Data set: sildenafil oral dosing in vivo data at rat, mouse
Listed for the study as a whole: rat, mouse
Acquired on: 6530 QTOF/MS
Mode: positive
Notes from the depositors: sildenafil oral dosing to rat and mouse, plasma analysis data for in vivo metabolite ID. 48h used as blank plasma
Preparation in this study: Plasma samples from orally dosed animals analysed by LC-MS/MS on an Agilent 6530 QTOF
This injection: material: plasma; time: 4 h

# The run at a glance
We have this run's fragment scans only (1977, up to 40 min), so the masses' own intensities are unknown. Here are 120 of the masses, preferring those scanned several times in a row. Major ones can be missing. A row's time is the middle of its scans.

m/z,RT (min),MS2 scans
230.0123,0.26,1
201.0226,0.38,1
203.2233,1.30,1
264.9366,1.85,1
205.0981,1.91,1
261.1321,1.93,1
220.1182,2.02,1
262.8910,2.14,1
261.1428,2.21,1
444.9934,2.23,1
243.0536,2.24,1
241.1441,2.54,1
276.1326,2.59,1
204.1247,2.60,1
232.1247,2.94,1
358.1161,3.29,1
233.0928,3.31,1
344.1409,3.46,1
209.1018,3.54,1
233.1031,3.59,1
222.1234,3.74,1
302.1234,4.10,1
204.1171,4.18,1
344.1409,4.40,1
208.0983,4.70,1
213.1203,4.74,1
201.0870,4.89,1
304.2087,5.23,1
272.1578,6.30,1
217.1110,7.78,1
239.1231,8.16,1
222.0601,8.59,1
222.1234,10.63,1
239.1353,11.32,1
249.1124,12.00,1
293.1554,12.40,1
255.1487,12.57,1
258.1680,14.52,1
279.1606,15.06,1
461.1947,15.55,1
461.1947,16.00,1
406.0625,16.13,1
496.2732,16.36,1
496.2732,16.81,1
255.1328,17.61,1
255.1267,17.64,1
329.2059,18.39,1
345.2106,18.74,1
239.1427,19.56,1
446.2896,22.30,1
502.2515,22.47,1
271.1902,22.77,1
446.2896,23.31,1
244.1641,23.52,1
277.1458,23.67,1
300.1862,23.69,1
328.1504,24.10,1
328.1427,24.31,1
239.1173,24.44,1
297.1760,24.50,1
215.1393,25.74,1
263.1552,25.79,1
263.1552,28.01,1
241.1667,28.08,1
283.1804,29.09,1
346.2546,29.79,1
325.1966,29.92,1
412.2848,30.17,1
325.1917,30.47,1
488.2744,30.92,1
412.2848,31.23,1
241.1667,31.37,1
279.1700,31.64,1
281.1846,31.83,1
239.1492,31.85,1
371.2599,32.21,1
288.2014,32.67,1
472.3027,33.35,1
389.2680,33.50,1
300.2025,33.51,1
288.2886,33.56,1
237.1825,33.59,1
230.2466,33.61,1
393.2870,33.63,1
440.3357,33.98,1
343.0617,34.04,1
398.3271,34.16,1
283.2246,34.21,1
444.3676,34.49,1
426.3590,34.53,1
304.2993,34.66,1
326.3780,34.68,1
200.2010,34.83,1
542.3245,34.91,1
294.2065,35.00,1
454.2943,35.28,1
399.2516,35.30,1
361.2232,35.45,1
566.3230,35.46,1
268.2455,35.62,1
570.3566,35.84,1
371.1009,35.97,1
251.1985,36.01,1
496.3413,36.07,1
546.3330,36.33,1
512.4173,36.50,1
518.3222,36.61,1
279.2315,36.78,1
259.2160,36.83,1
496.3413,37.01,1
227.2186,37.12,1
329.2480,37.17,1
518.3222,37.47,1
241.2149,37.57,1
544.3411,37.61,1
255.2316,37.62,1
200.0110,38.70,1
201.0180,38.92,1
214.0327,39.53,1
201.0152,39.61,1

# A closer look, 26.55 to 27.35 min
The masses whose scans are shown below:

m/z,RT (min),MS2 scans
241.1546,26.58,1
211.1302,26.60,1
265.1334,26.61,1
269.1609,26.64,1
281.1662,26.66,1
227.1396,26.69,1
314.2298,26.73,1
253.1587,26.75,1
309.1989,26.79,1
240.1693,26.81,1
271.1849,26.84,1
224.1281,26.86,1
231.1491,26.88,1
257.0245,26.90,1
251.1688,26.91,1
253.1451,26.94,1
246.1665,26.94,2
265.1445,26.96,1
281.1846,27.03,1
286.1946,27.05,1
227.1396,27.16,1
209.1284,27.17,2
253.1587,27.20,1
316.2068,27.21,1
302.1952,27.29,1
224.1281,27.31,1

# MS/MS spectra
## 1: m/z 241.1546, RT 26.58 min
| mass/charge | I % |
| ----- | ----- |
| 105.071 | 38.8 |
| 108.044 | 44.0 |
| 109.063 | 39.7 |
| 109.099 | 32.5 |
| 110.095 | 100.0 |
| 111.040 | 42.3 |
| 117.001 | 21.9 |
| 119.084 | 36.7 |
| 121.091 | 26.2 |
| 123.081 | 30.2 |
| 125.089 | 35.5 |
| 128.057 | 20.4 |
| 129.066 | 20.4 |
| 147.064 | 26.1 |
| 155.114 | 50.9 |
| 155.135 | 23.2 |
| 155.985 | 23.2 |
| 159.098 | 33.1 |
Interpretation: Best ion formula, uncertain: C12H21N2O3+. Much of the strong signal is not assigned to this ion.

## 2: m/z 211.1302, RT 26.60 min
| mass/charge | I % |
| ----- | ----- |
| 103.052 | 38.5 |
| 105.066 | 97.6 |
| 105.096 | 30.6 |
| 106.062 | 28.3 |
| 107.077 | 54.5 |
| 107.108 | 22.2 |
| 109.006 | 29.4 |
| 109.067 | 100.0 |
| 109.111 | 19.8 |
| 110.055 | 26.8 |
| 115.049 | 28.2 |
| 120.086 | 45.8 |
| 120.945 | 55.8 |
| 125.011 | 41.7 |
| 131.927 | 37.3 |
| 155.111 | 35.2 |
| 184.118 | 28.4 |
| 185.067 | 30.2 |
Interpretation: No annotation.

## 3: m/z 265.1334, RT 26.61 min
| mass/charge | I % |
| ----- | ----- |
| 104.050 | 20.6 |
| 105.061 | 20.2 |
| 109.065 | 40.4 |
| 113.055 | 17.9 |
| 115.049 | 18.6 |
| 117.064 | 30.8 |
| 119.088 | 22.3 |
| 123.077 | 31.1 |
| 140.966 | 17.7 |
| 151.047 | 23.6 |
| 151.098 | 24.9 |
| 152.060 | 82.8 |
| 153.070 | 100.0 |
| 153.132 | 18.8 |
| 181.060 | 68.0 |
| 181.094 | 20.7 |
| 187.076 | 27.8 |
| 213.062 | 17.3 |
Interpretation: Best ion formula, uncertain: C17H17N2O+. Much of the strong signal is not assigned to this ion.

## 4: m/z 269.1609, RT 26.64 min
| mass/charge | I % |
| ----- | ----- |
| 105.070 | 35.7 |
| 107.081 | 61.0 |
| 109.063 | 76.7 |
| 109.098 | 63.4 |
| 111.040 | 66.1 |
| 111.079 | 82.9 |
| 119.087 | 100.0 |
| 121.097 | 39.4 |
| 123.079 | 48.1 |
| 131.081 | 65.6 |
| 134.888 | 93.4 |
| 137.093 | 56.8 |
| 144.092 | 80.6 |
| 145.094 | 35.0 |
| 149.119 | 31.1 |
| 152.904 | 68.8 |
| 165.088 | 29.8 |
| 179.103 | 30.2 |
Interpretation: By mass alone: 105.070 C8H9+.

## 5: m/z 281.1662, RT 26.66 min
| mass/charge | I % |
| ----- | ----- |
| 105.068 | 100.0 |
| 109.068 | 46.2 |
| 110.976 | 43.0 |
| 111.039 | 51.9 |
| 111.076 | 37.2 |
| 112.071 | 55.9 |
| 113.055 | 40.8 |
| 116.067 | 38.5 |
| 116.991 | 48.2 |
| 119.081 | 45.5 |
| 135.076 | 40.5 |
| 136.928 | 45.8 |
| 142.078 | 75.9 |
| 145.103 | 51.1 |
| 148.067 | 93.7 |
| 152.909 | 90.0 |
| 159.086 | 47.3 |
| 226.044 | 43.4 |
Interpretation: No confident match or formula.

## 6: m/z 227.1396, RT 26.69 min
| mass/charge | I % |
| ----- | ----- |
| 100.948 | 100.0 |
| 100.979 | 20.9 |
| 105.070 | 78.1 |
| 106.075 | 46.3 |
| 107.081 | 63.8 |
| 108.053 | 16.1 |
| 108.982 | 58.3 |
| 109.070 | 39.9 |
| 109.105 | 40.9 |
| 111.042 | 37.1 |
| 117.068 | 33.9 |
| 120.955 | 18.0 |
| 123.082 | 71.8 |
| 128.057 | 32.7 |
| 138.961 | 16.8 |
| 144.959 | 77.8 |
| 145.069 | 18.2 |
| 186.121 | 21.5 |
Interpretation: By mass alone: 107.081 C3H11N2O2+, 105.070 C8H9+.

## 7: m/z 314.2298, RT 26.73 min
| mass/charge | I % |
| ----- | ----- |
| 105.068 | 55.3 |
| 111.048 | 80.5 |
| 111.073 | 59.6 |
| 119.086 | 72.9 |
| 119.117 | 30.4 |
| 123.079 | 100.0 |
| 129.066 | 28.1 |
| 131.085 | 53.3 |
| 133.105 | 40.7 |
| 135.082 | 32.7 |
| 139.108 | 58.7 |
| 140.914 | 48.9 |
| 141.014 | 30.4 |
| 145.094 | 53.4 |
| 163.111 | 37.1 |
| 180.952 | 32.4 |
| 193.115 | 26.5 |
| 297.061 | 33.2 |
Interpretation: By mass alone: 119.117 C5H15N2O+.

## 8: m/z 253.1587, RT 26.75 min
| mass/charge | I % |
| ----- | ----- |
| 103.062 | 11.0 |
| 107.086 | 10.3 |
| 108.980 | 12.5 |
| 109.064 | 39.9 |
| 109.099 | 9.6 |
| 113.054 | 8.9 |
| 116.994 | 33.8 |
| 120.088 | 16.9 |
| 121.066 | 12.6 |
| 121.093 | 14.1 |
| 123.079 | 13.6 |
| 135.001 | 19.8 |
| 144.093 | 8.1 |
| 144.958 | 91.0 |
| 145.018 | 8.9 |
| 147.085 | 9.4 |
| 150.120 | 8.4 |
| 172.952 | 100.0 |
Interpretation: By mass alone: 121.066 C8H9O+, 107.086 C8H11+.

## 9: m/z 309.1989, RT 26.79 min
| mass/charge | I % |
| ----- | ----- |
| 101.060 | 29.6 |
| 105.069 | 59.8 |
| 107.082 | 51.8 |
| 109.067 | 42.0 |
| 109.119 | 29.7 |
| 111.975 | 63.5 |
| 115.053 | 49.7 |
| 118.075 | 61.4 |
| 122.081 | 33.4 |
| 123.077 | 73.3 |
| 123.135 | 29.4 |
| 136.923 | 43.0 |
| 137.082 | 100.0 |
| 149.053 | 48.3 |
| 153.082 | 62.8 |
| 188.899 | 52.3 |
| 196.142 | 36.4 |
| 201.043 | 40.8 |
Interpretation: No confident match or formula.

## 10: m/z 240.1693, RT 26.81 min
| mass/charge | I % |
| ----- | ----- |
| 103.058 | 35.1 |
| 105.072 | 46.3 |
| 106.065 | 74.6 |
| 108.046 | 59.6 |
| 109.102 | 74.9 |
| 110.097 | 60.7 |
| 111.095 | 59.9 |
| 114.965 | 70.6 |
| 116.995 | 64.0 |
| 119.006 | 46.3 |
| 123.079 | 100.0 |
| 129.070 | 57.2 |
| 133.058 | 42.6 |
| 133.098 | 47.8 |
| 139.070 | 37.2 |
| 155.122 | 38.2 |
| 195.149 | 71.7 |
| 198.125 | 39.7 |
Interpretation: Losses from the precursor: CH3NO to 195.149. By mass alone: 109.102 C8H13+, 106.065 C7H8N+.

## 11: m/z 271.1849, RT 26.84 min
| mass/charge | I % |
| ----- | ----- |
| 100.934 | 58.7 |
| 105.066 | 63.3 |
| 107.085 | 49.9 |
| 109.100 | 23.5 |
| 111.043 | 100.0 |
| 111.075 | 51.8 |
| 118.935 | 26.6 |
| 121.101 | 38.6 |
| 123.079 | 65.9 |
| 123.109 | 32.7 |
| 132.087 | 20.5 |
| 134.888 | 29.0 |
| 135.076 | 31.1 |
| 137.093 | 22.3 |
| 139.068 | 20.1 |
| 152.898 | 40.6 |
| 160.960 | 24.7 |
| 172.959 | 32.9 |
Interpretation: By mass alone: 121.101 C9H13+.

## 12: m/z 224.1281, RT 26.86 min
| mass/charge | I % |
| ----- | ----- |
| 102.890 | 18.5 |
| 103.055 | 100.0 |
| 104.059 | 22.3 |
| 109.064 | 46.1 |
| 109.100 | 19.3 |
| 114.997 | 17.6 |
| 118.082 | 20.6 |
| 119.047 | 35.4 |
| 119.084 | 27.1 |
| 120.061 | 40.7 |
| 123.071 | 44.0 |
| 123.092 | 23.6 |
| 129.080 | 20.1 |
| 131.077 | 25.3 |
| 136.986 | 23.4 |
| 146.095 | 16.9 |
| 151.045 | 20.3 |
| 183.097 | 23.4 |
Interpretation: Best ion formula, uncertain: C12H18NO3+. Much of the strong signal is not assigned to this ion.

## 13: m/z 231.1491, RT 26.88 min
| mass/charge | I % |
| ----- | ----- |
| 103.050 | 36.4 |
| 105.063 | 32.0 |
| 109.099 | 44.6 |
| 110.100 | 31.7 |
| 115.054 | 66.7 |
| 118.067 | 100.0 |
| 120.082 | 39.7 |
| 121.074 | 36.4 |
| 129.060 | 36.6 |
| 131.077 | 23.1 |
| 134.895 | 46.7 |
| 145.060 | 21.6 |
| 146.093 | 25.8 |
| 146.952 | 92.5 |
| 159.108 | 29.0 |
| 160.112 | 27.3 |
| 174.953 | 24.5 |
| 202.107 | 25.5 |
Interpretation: Best ion formula, uncertain: C14H19N2O+. Much of the strong signal is not assigned to this ion.

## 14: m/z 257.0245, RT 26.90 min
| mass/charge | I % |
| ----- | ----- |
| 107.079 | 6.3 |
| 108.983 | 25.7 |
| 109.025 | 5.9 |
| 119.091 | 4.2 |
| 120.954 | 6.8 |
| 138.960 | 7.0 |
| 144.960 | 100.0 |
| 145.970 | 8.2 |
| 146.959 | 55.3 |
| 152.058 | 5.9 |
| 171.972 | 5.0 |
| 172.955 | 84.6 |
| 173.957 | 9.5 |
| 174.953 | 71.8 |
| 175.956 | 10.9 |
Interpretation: Likely inorganic or metal-containing ion. Estimated probability 0.80.

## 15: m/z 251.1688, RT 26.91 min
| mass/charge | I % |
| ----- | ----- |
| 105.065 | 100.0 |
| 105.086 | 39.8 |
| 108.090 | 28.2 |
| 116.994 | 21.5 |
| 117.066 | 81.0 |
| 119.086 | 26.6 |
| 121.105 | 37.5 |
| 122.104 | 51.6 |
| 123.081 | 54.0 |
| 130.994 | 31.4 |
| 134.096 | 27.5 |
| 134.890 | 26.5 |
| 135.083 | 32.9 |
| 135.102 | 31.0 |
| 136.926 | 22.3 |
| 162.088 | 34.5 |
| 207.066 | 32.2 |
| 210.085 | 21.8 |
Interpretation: By mass alone: 135.102 C6H15O3+, 105.065 C3H9N2O2+.

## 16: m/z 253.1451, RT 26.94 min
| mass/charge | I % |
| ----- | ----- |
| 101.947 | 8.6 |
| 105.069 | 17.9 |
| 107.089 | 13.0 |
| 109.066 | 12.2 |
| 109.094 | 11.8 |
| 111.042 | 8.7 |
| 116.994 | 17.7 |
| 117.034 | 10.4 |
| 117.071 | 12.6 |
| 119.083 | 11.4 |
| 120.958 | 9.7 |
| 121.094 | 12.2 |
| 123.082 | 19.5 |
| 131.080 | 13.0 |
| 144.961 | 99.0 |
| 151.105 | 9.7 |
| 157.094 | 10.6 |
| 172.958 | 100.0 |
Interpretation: By mass alone: 117.071 C9H9+, 109.066 C7H9O+, 105.069 C8H9+.

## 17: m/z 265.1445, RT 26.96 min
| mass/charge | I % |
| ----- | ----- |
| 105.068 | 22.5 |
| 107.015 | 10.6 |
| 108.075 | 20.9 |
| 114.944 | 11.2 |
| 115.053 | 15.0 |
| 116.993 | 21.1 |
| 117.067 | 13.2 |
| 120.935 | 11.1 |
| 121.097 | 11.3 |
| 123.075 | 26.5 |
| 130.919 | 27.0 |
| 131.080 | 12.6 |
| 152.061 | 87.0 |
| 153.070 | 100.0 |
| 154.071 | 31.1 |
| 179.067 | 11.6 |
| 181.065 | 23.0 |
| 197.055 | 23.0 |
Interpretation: Best ion formula, uncertain: C15H21O4+. Much of the strong signal is not assigned to this ion.

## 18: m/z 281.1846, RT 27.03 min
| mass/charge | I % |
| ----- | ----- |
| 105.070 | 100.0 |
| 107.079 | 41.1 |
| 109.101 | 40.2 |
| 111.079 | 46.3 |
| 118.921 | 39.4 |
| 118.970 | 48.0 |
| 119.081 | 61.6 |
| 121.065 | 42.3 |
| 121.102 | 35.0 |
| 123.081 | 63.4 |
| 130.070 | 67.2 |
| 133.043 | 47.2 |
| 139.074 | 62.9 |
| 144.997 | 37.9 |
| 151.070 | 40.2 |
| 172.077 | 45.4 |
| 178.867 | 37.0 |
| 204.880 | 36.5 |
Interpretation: By mass alone: 121.102 C9H13+, 119.081 C4H11N2O2+, 109.101 C8H13+, 105.070 C8H9+.

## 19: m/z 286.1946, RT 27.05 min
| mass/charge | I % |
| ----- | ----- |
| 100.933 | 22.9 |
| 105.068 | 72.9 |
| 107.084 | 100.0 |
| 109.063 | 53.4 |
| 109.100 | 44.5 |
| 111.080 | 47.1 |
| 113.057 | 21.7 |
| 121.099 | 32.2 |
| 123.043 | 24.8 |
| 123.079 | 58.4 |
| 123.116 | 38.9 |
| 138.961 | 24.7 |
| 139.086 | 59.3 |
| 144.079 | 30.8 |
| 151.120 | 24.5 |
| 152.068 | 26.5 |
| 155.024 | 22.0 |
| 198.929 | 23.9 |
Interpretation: No annotation.

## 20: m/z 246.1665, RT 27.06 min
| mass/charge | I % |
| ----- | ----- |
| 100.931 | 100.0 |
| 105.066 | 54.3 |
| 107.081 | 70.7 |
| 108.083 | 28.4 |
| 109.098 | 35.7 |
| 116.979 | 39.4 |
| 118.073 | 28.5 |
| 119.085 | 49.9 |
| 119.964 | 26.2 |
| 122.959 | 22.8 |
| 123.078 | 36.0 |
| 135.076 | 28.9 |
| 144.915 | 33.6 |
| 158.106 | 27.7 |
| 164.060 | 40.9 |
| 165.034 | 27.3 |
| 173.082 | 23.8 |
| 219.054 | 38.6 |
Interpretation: Not annotated.

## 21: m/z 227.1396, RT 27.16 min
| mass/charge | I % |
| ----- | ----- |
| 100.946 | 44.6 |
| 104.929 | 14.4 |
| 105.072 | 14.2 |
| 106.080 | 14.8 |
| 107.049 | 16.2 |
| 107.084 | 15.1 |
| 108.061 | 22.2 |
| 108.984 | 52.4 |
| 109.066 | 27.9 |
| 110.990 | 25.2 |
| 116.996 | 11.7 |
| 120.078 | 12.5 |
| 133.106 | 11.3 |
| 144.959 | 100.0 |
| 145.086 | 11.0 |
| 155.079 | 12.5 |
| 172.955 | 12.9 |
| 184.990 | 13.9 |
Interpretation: Best ion formula, uncertain: C11H19N2O3+. This ion alone may not settle the call. Much of the strong signal is not assigned to this ion.

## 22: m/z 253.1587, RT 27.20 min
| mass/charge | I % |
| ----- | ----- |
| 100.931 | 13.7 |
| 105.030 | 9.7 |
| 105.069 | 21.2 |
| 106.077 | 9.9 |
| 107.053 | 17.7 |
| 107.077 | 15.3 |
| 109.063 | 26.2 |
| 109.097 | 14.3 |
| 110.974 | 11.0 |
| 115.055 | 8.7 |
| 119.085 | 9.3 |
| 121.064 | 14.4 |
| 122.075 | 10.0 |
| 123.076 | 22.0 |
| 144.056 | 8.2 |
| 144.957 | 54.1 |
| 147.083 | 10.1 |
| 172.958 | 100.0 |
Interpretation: By mass alone: 119.085 C9H11+, 115.055 C9H7+.

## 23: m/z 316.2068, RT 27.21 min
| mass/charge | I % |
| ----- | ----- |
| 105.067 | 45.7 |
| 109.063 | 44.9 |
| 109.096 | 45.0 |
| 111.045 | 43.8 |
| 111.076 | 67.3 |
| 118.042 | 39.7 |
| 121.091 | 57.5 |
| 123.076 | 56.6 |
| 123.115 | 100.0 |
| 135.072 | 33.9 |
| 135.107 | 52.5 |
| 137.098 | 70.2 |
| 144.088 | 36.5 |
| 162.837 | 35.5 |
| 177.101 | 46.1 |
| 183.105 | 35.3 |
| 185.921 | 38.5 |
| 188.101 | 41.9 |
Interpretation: By mass alone: 111.045 C6H7O2+.

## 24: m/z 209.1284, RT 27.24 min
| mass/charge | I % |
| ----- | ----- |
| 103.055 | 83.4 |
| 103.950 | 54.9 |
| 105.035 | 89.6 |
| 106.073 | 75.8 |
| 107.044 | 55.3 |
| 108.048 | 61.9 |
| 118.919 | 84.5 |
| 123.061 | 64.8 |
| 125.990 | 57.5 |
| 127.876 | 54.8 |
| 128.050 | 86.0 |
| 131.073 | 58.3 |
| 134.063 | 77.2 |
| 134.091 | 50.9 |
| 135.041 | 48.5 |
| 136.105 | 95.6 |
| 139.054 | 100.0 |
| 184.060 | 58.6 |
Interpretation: Best ion formula, uncertain: C11H17N2O2+. Much of the strong signal is not assigned to this ion.

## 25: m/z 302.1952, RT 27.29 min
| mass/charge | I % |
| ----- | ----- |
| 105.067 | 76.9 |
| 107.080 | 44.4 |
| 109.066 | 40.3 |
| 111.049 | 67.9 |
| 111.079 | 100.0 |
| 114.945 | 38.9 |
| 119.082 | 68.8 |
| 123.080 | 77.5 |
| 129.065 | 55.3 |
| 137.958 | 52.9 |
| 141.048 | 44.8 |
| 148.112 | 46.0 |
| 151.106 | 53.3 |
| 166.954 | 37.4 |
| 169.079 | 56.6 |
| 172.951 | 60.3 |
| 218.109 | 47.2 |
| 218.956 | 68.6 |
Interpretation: Best ion formula, uncertain: C15H28NO5+. Much of the strong signal is not assigned to this ion.

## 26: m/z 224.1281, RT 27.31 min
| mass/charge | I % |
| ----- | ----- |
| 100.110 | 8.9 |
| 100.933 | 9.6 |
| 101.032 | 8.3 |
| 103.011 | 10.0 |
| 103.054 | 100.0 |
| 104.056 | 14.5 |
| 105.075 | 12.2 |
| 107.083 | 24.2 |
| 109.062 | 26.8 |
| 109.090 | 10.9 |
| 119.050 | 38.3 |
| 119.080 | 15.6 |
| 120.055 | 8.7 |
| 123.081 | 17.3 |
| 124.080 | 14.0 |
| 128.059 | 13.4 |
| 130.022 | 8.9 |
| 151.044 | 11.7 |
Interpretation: Ion formula C12H18NO3+; adduct and structure open. Estimated probability 0.97.
Peak assignments: 119.050 C8H7O+; 103.054 C8H7+

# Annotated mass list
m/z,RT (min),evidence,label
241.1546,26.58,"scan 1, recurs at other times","tentatively C12H21N2O3+ (the spectrum may be mixed) (perhaps background, or a peak's tail)"
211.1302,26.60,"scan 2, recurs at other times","unknown (perhaps background, or a peak's tail)"
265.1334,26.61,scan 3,tentatively C17H17N2O+ (the spectrum may be mixed)
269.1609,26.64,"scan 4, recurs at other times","unknown (perhaps background, or a peak's tail)"
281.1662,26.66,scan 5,unknown
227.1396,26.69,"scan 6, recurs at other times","unknown (perhaps background, or a peak's tail)"
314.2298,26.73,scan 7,unknown
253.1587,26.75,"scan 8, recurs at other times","unknown (perhaps background, or a peak's tail)"
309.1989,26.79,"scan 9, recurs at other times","unknown (perhaps background, or a peak's tail)"
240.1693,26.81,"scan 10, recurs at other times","unknown (perhaps background, or a peak's tail)"
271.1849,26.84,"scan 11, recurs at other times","unknown (perhaps background, or a peak's tail)"
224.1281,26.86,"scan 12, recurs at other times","tentatively C12H18NO3+ (the spectrum may be mixed) (perhaps background, or a peak's tail)"
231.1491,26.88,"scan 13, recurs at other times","tentatively C14H19N2O+ (the spectrum may be mixed) (perhaps background, or a peak's tail)"
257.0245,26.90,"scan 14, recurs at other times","probably an inorganic or metal-containing ion (perhaps background, or a peak's tail)"
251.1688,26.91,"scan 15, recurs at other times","unknown (perhaps background, or a peak's tail)"
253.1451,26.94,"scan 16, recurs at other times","unknown (perhaps background, or a peak's tail)"
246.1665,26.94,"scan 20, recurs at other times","unknown (perhaps background, or a peak's tail)"
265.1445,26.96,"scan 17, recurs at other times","tentatively C15H21O4+ (the spectrum may be mixed) (perhaps background, or a peak's tail)"
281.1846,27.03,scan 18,unknown
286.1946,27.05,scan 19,unknown
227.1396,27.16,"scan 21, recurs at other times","tentatively C11H19N2O3+ (the spectrum may be mixed) (perhaps background, or a peak's tail)"
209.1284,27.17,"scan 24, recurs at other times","tentatively C11H17N2O2+ (the spectrum may be mixed) (perhaps background, or a peak's tail)"
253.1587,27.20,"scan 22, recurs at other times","unknown (perhaps background, or a peak's tail)"
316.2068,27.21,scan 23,unknown
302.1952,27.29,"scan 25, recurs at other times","tentatively C15H28NO5+ (the spectrum may be mixed) (perhaps background, or a peak's tail)"
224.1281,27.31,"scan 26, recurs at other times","C12H18NO3+ (perhaps background, or a peak's tail)"